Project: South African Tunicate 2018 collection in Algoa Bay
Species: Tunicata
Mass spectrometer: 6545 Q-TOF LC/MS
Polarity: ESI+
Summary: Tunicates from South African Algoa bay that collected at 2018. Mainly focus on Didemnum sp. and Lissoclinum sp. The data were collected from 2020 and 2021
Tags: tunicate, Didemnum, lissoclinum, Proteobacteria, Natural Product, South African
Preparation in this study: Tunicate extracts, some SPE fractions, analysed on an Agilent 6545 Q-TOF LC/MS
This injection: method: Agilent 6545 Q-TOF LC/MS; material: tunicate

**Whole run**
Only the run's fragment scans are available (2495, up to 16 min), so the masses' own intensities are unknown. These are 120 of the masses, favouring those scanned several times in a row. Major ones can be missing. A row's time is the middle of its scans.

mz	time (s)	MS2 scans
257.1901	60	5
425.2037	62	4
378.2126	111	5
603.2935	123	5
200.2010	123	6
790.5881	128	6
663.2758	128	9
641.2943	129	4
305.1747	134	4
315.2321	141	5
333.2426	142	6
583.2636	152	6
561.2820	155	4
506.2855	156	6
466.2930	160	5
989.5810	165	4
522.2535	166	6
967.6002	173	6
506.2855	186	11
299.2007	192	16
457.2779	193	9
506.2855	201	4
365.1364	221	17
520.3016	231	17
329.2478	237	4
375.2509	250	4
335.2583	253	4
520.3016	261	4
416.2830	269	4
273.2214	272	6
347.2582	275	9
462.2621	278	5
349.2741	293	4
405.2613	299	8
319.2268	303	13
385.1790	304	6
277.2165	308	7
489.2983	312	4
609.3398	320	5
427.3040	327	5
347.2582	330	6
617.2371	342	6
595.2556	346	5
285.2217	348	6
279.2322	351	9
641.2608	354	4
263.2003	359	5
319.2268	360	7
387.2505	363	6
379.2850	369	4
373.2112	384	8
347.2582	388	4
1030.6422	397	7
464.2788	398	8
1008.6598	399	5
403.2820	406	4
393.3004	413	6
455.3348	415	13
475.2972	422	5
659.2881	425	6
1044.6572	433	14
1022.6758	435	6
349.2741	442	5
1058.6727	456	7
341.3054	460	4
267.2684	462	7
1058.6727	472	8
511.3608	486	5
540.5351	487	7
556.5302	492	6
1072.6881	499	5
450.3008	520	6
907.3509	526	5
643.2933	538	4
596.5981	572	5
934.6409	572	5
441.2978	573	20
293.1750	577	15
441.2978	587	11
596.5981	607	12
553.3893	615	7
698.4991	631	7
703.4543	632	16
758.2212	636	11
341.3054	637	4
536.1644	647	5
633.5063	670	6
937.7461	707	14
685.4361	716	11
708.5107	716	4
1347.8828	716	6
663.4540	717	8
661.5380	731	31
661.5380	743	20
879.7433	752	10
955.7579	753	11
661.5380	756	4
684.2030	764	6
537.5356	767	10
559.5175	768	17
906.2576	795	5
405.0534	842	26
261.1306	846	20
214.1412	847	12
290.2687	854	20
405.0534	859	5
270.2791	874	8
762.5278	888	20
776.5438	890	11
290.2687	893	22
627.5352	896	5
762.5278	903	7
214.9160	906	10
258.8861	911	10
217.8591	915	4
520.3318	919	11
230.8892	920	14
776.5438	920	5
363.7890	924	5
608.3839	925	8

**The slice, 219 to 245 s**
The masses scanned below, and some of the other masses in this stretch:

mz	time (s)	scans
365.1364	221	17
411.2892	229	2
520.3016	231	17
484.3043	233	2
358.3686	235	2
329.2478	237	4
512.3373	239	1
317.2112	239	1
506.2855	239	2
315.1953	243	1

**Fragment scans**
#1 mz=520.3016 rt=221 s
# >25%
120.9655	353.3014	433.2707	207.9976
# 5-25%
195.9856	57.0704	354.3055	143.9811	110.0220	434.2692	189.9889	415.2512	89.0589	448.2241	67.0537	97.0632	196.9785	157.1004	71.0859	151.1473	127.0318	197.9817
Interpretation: The ion is C23H48NNaO8P+. Confidence 0.98. Likely class: Glycerophospholipids. This scan alone may not settle the call.
Fragment ions: 353.3014 = C20H42NaO3+; 207.9976 = C3H8NNaO6P+; 189.9889 = C5H5NO5P+; 157.1004 = C12H13+; 151.1473 = C11H19+; 143.9811 = C2H4NNaO3P+; 110.0220 = C3H5NNaO2+; 97.0632 = C4H10NaO+; 89.0589 = C4H9O2+; 71.0859 = C5H11+; 67.0537 = C5H7+; 57.0704 = C4H9+

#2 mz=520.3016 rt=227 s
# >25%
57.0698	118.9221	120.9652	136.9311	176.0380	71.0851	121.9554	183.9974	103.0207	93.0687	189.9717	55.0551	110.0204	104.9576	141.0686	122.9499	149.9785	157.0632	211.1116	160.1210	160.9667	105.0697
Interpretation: The ion is C23H48NNaO8P+. This scan alone may not settle the call.

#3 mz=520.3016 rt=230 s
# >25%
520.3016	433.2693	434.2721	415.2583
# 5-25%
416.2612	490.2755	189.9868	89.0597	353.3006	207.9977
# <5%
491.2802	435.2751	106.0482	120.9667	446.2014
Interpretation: Probably LPS O-17:0, C23H48NO8P, as [M+Na]+. Confidence 0.74.
Fragment ions: 520.3016 = C23H48NNaO8P+ precursor; 353.3006 = C20H42NaO3+; 207.9977 = C3H8NNaO6P+; 189.9868 = C3H6NNaO5P+; 89.0597 = C4H9O2+

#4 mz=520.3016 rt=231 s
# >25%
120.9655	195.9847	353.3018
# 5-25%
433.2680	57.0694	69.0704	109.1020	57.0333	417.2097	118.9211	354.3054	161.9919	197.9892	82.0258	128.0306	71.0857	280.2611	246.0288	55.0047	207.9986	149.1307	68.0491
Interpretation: The ion is C23H48NNaO8P+. This scan alone may not settle the call.

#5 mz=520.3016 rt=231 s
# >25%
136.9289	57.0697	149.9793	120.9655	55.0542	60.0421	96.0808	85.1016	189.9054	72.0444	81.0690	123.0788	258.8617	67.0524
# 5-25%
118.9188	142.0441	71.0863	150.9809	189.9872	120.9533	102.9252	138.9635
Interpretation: The ion is C23H48NNaO8P+. Confidence 0.98. Likely class: Glycerophospholipids. This scan alone may not settle the call.
Fragment ions: 189.9872 = C3H6NNaO5P+; 123.0788 = C6H12NaO+; 96.0808 = C6H10N+; 85.1016 = C6H13+; 81.0690 = C6H9+; 72.0444 = C3H6NO+; 71.0863 = C5H11+; 57.0697 = C4H9+; 55.0542 = C4H7+

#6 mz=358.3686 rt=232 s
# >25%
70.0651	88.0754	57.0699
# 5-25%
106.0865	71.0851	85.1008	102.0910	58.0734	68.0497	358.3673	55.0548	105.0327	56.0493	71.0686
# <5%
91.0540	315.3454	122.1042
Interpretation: The ion is C22H48NO2+. Confidence 1.00.
Fragment ions: 358.3673 = C22H48NO2+ precursor; 85.1008 = C6H13+; 71.0851 = C5H11+; 57.0699 = C4H9+; 55.0548 = C4H7+

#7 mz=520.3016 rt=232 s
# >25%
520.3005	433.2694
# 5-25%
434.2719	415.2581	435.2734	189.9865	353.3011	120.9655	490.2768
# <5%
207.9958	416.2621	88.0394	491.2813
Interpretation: Probably LPS O-17:0, C23H48NO8P, as [M+Na]+. Confidence 0.74.
Fragment ions: 520.3005 = C23H48NNaO8P+ precursor; 415.2581 = C20H41NaO5P+; 353.3011 = C20H42NaO3+; 189.9865 = C3H6NNaO5P+; 88.0394 = C3H6NO2+

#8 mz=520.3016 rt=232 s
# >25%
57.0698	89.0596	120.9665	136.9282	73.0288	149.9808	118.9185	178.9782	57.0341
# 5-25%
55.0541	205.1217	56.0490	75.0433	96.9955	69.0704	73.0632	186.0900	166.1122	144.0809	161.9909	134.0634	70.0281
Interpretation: Probably LPS O-17:0, C23H48NO8P, as [M+Na]+. This scan alone may not settle the call. Confidence 0.70.
Fragment ions: 205.1217 = C13H17O2+; 144.0809 = C10H10N+; 89.0596 = C4H9O2+; 75.0433 = C3H7O2+; 73.0288 = C3H5O2+; 70.0281 = C3H4NO+; 69.0704 = C5H9+; 57.0698 = C4H9+; 57.0341 = C3H5O+; 56.0490 = C3H6N+; 55.0541 = C4H7+

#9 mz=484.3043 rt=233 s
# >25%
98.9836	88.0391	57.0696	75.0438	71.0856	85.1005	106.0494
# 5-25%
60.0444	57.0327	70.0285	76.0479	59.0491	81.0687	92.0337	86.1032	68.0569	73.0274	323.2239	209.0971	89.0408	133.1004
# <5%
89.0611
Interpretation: Probably LPS O-16:0, C22H46NO8P, as [M+H]+. Confidence 0.86.
Fragment ions: 209.0971 = C15H13O+; 133.1004 = C10H13+; 106.0494 = C3H8NO3+; 98.9836 = H4O4P+; 92.0337 = C2H6NO3+; 88.0391 = C3H6NO2+; 85.1005 = C6H13+; 75.0438 = C3H7O2+; 71.0856 = C5H11+; 70.0285 = C3H4NO+; 60.0444 = C2H6NO+; 59.0491 = C3H7O+; 57.0696 = C4H9+; 57.0327 = C3H5O+

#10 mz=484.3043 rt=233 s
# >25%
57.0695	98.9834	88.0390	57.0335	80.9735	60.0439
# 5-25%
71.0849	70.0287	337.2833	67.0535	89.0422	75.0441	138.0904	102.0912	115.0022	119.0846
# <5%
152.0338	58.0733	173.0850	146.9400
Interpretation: Probably LPS O-16:0, C22H46NO8P, as [M+H]+. Confidence 0.84.
Fragment ions: 152.0338 = C7H6NO3+; 138.0904 = C8H12NO+; 119.0846 = C9H11+; 115.0022 = C4H3O4+; 102.0912 = C5H12NO+; 98.9834 = H4O4P+; 88.0390 = C3H6NO2+; 80.9735 = H2O3P+; 75.0441 = C3H7O2+; 71.0849 = C5H11+; 70.0287 = C3H4NO+; 67.0535 = C5H7+; 60.0439 = C2H6NO+; 57.0695 = C4H9+; 57.0335 = C3H5O+

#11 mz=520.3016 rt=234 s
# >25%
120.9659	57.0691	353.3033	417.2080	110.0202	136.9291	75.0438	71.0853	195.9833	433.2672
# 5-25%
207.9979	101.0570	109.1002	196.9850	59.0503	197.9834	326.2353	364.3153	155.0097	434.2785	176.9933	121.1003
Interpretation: The ion is C23H48NNaO8P+. Confidence 0.98. Likely class: Glycerophospholipids. This scan alone may not settle the call.
Fragment ions: 433.2672 = C20H43NaO6P+; 207.9979 = C3H8NNaO6P+; 121.1003 = C9H13+; 109.1002 = C8H13+; 75.0438 = C3H7O2+; 71.0853 = C5H11+; 57.0691 = C4H9+

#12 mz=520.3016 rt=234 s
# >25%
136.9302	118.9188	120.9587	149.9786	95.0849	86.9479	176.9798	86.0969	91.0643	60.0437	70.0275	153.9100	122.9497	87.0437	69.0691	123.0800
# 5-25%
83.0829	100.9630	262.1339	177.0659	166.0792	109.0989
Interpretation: The ion is C23H48NNaO8P+. This scan alone may not settle the call.

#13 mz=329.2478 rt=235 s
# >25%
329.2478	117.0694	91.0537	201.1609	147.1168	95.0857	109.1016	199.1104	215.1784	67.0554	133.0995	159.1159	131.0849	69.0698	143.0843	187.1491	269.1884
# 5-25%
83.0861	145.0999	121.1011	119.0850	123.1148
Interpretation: The ion is C22H33O2+. Confidence 0.99.
Fragment ions: 329.2478 = C22H33O2+ precursor; 269.1884 = C19H25O+; 215.1784 = C16H23+; 159.1159 = C12H15+; 147.1168 = C11H15+; 131.0849 = C10H11+; 121.1011 = C9H13+; 119.0850 = C9H11+; 117.0694 = C9H9+; 109.1016 = C8H13+; 95.0857 = C7H11+; 91.0537 = C7H7+; 83.0861 = C6H11+; 69.0698 = C5H9+

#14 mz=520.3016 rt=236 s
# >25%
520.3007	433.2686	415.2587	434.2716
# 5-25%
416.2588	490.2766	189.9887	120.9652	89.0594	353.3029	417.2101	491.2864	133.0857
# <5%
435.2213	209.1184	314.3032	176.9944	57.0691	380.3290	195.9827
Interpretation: Probably LPS O-17:0, C23H48NO8P, as [M+Na]+. Confidence 0.73.
Fragment ions: 520.3007 = C23H48NNaO8P+ precursor; 433.2686 = C20H43NaO6P+; 380.3290 = C20H47NO3P+; 133.0857 = C6H13O3+; 89.0594 = C4H9O2+; 57.0691 = C4H9+

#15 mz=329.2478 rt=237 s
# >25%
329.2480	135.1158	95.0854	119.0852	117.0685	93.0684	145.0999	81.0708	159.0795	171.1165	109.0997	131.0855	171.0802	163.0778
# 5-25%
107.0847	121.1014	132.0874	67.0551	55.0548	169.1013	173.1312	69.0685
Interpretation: The ion is C22H33O2+. Confidence 1.00.
Fragment ions: 329.2480 = C22H33O2+ precursor; 171.1165 = C13H15+; 171.0802 = C12H11O+; 169.1013 = C13H13+; 159.0795 = C11H11O+; 135.1158 = C10H15+; 131.0855 = C10H11+; 121.1014 = C9H13+; 119.0852 = C9H11+; 107.0847 = C8H11+; 95.0854 = C7H11+; 81.0708 = C6H9+; 67.0551 = C5H7+; 55.0548 = C4H7+

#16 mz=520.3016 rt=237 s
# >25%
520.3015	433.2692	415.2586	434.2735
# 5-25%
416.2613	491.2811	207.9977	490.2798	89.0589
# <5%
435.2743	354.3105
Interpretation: Probably LPS O-17:0, C23H48NO8P, as [M+Na]+. Confidence 0.73.
Fragment ions: 520.3015 = C23H48NNaO8P+ precursor; 207.9977 = C3H8NNaO6P+; 89.0589 = C4H9O2+

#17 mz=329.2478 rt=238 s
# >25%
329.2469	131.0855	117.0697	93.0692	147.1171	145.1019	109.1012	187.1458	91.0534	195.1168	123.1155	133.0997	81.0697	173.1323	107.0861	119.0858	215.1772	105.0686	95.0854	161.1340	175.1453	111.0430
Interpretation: The ion is C22H33O2+. Confidence 0.99.
Fragment ions: 329.2469 = C22H33O2+ precursor; 173.1323 = C13H17+; 147.1171 = C11H15+; 145.1019 = C11H13+; 131.0855 = C10H11+; 119.0858 = C9H11+; 117.0697 = C9H9+; 111.0430 = C6H7O2+; 109.1012 = C8H13+; 107.0861 = C8H11+; 95.0854 = C7H11+; 93.0692 = C7H9+; 91.0534 = C7H7+; 81.0697 = C6H9+

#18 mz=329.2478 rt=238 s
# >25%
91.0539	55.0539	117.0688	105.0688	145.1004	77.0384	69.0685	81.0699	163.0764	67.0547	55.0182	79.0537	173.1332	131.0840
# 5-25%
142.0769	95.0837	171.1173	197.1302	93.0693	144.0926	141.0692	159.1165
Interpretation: The ion is C22H33O2+. Confidence 1.00.
Fragment ions: 173.1332 = C13H17+; 171.1173 = C13H15+; 159.1165 = C12H15+; 145.1004 = C11H13+; 144.0926 = C11H12+•; 142.0769 = C11H10+•; 141.0692 = C11H9+; 117.0688 = C9H9+; 93.0693 = C7H9+; 91.0539 = C7H7+; 81.0699 = C6H9+; 79.0537 = C6H7+; 77.0384 = C6H5+; 67.0547 = C5H7+; 55.0539 = C4H7+; 55.0182 = C3H3O+

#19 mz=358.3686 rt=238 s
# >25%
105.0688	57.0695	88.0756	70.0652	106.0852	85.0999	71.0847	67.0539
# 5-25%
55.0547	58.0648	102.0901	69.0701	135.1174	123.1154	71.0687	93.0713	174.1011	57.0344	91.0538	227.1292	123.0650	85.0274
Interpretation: Best ion formula, uncertain: C22H48NO2+. Confidence 0.69.
Fragment ions: 135.1174 = C10H15+; 71.0847 = C5H11+; 69.0701 = C5H9+; 67.0539 = C5H7+; 57.0695 = C4H9+; 57.0344 = C3H5O+; 55.0547 = C4H7+

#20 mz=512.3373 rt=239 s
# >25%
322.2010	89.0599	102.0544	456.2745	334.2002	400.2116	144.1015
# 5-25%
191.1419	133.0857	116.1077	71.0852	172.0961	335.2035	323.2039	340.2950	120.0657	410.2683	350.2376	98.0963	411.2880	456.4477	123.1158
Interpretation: Best ion formula, uncertain: C31H46NO5+. Confidence 0.78.
Fragment ions: 456.2745 = C27H38NO5+; 411.2880 = C27H39O3+; 410.2683 = C26H36NO3+; 400.2116 = C23H30NO5+; 334.2002 = C19H28NO4+; 322.2010 = C18H28NO4+; 191.1419 = C13H19O+; 172.0961 = C8H14NO3+; 144.1015 = C7H14NO2+; 123.1158 = C9H15+; 120.0657 = C4H10NO3+; 116.1077 = C6H14NO+; 102.0544 = C4H8NO2+; 98.0963 = C6H12N+; 71.0852 = C5H11+

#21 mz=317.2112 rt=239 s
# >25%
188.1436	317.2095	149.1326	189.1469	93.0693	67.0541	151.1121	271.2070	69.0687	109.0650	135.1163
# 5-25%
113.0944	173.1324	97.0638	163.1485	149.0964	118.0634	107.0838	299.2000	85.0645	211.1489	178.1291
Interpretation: The ion is C20H29O3+. Confidence 0.99.
Ranked candidates for C20H28O3 [M+H]+: 5,6-epoxyretinoate, CC(C=CC12OC1(C)CCCC2(C)C)=CC=CC(C)=CC(=O)O (0.09); hydroxyretinoate, CC(C=CC1=C(C)C(O)CCC1(C)C)=CC=CC(C)=CC(=O)O (0.05); none of these (0.86)
Fragment ions: 317.2095 = C20H29O3+ precursor; 299.2000 = C20H27O2+; 271.2070 = C19H27O+; 211.1489 = C16H19+; 173.1324 = C13H17+; 163.1485 = C12H19+; 151.1121 = C10H15O+; 149.1326 = C11H17+; 149.0964 = C10H13O+; 135.1163 = C10H15+; 109.0650 = C7H9O+; 97.0638 = C6H9O+; 93.0693 = C7H9+; 85.0645 = C5H9O+; 67.0541 = C5H7+

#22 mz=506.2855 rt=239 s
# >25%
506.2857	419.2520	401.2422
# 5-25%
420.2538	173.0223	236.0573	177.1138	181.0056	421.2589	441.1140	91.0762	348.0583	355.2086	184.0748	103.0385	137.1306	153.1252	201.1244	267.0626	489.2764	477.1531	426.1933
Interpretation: Small ions: 103.0385 C4H7O3+.

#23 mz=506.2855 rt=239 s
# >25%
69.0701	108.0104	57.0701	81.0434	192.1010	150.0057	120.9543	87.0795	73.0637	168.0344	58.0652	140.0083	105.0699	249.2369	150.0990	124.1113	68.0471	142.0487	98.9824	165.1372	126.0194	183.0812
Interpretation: Small ions: 124.1113 C8H14N+, 105.0699 C8H9+, 69.0701 C5H9+, 58.0652 C3H8N+, 57.0701 C4H9+.

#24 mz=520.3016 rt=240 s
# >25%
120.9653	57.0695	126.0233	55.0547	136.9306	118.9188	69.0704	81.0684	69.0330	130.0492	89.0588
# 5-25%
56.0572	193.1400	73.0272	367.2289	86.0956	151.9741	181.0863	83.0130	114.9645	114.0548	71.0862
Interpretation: The ion is C23H48NNaO8P+. Confidence 0.97. Likely class: Glycerophospholipids. This scan alone may not settle the call.
Fragment ions: 367.2289 = C20H34NO3P+•; 181.0863 = C10H13O3+; 151.9741 = C2H3NO5P+; 130.0492 = C5H8NO3+; 114.0548 = C5H8NO2+; 89.0588 = C4H9O2+; 86.0956 = C5H12N+; 83.0130 = C4H3O2+; 71.0862 = C5H11+; 69.0704 = C5H9+; 69.0330 = C4H5O+; 57.0695 = C4H9+; 55.0547 = C4H7+

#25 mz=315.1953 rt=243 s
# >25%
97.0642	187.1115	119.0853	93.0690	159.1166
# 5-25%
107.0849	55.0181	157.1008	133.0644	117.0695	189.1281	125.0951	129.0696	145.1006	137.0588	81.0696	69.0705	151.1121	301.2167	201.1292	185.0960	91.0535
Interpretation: The ion is C20H27O3+. Confidence 0.98.
Fragment ions: 189.1281 = C13H17O+; 187.1115 = C13H15O+; 185.0960 = C13H13O+; 159.1166 = C12H15+; 157.1008 = C12H13+; 151.1121 = C10H15O+; 145.1006 = C11H13+; 137.0588 = C8H9O2+; 133.0644 = C9H9O+; 129.0696 = C10H9+; 125.0951 = C8H13O+; 119.0853 = C9H11+; 117.0695 = C9H9+; 107.0849 = C8H11+; 97.0642 = C6H9O+; 93.0690 = C7H9+; 91.0535 = C7H7+; 81.0696 = C6H9+; 69.0705 = C5H9+; 55.0181 = C3H3O+

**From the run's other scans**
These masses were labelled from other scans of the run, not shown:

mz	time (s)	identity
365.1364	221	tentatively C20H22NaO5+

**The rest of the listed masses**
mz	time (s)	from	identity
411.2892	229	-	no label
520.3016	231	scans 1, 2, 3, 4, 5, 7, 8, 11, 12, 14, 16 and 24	likely LPS O-17:0, C23H48NO8P [M+Na]+
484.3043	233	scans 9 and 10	likely LPS O-16:0, C22H46NO8P [M+H]+
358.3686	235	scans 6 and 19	C22H48NO2+
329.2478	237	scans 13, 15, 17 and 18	C22H33O2+
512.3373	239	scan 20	tentatively C31H46NO5+
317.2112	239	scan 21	C20H29O3+
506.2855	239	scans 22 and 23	no label
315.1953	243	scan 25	C20H27O3+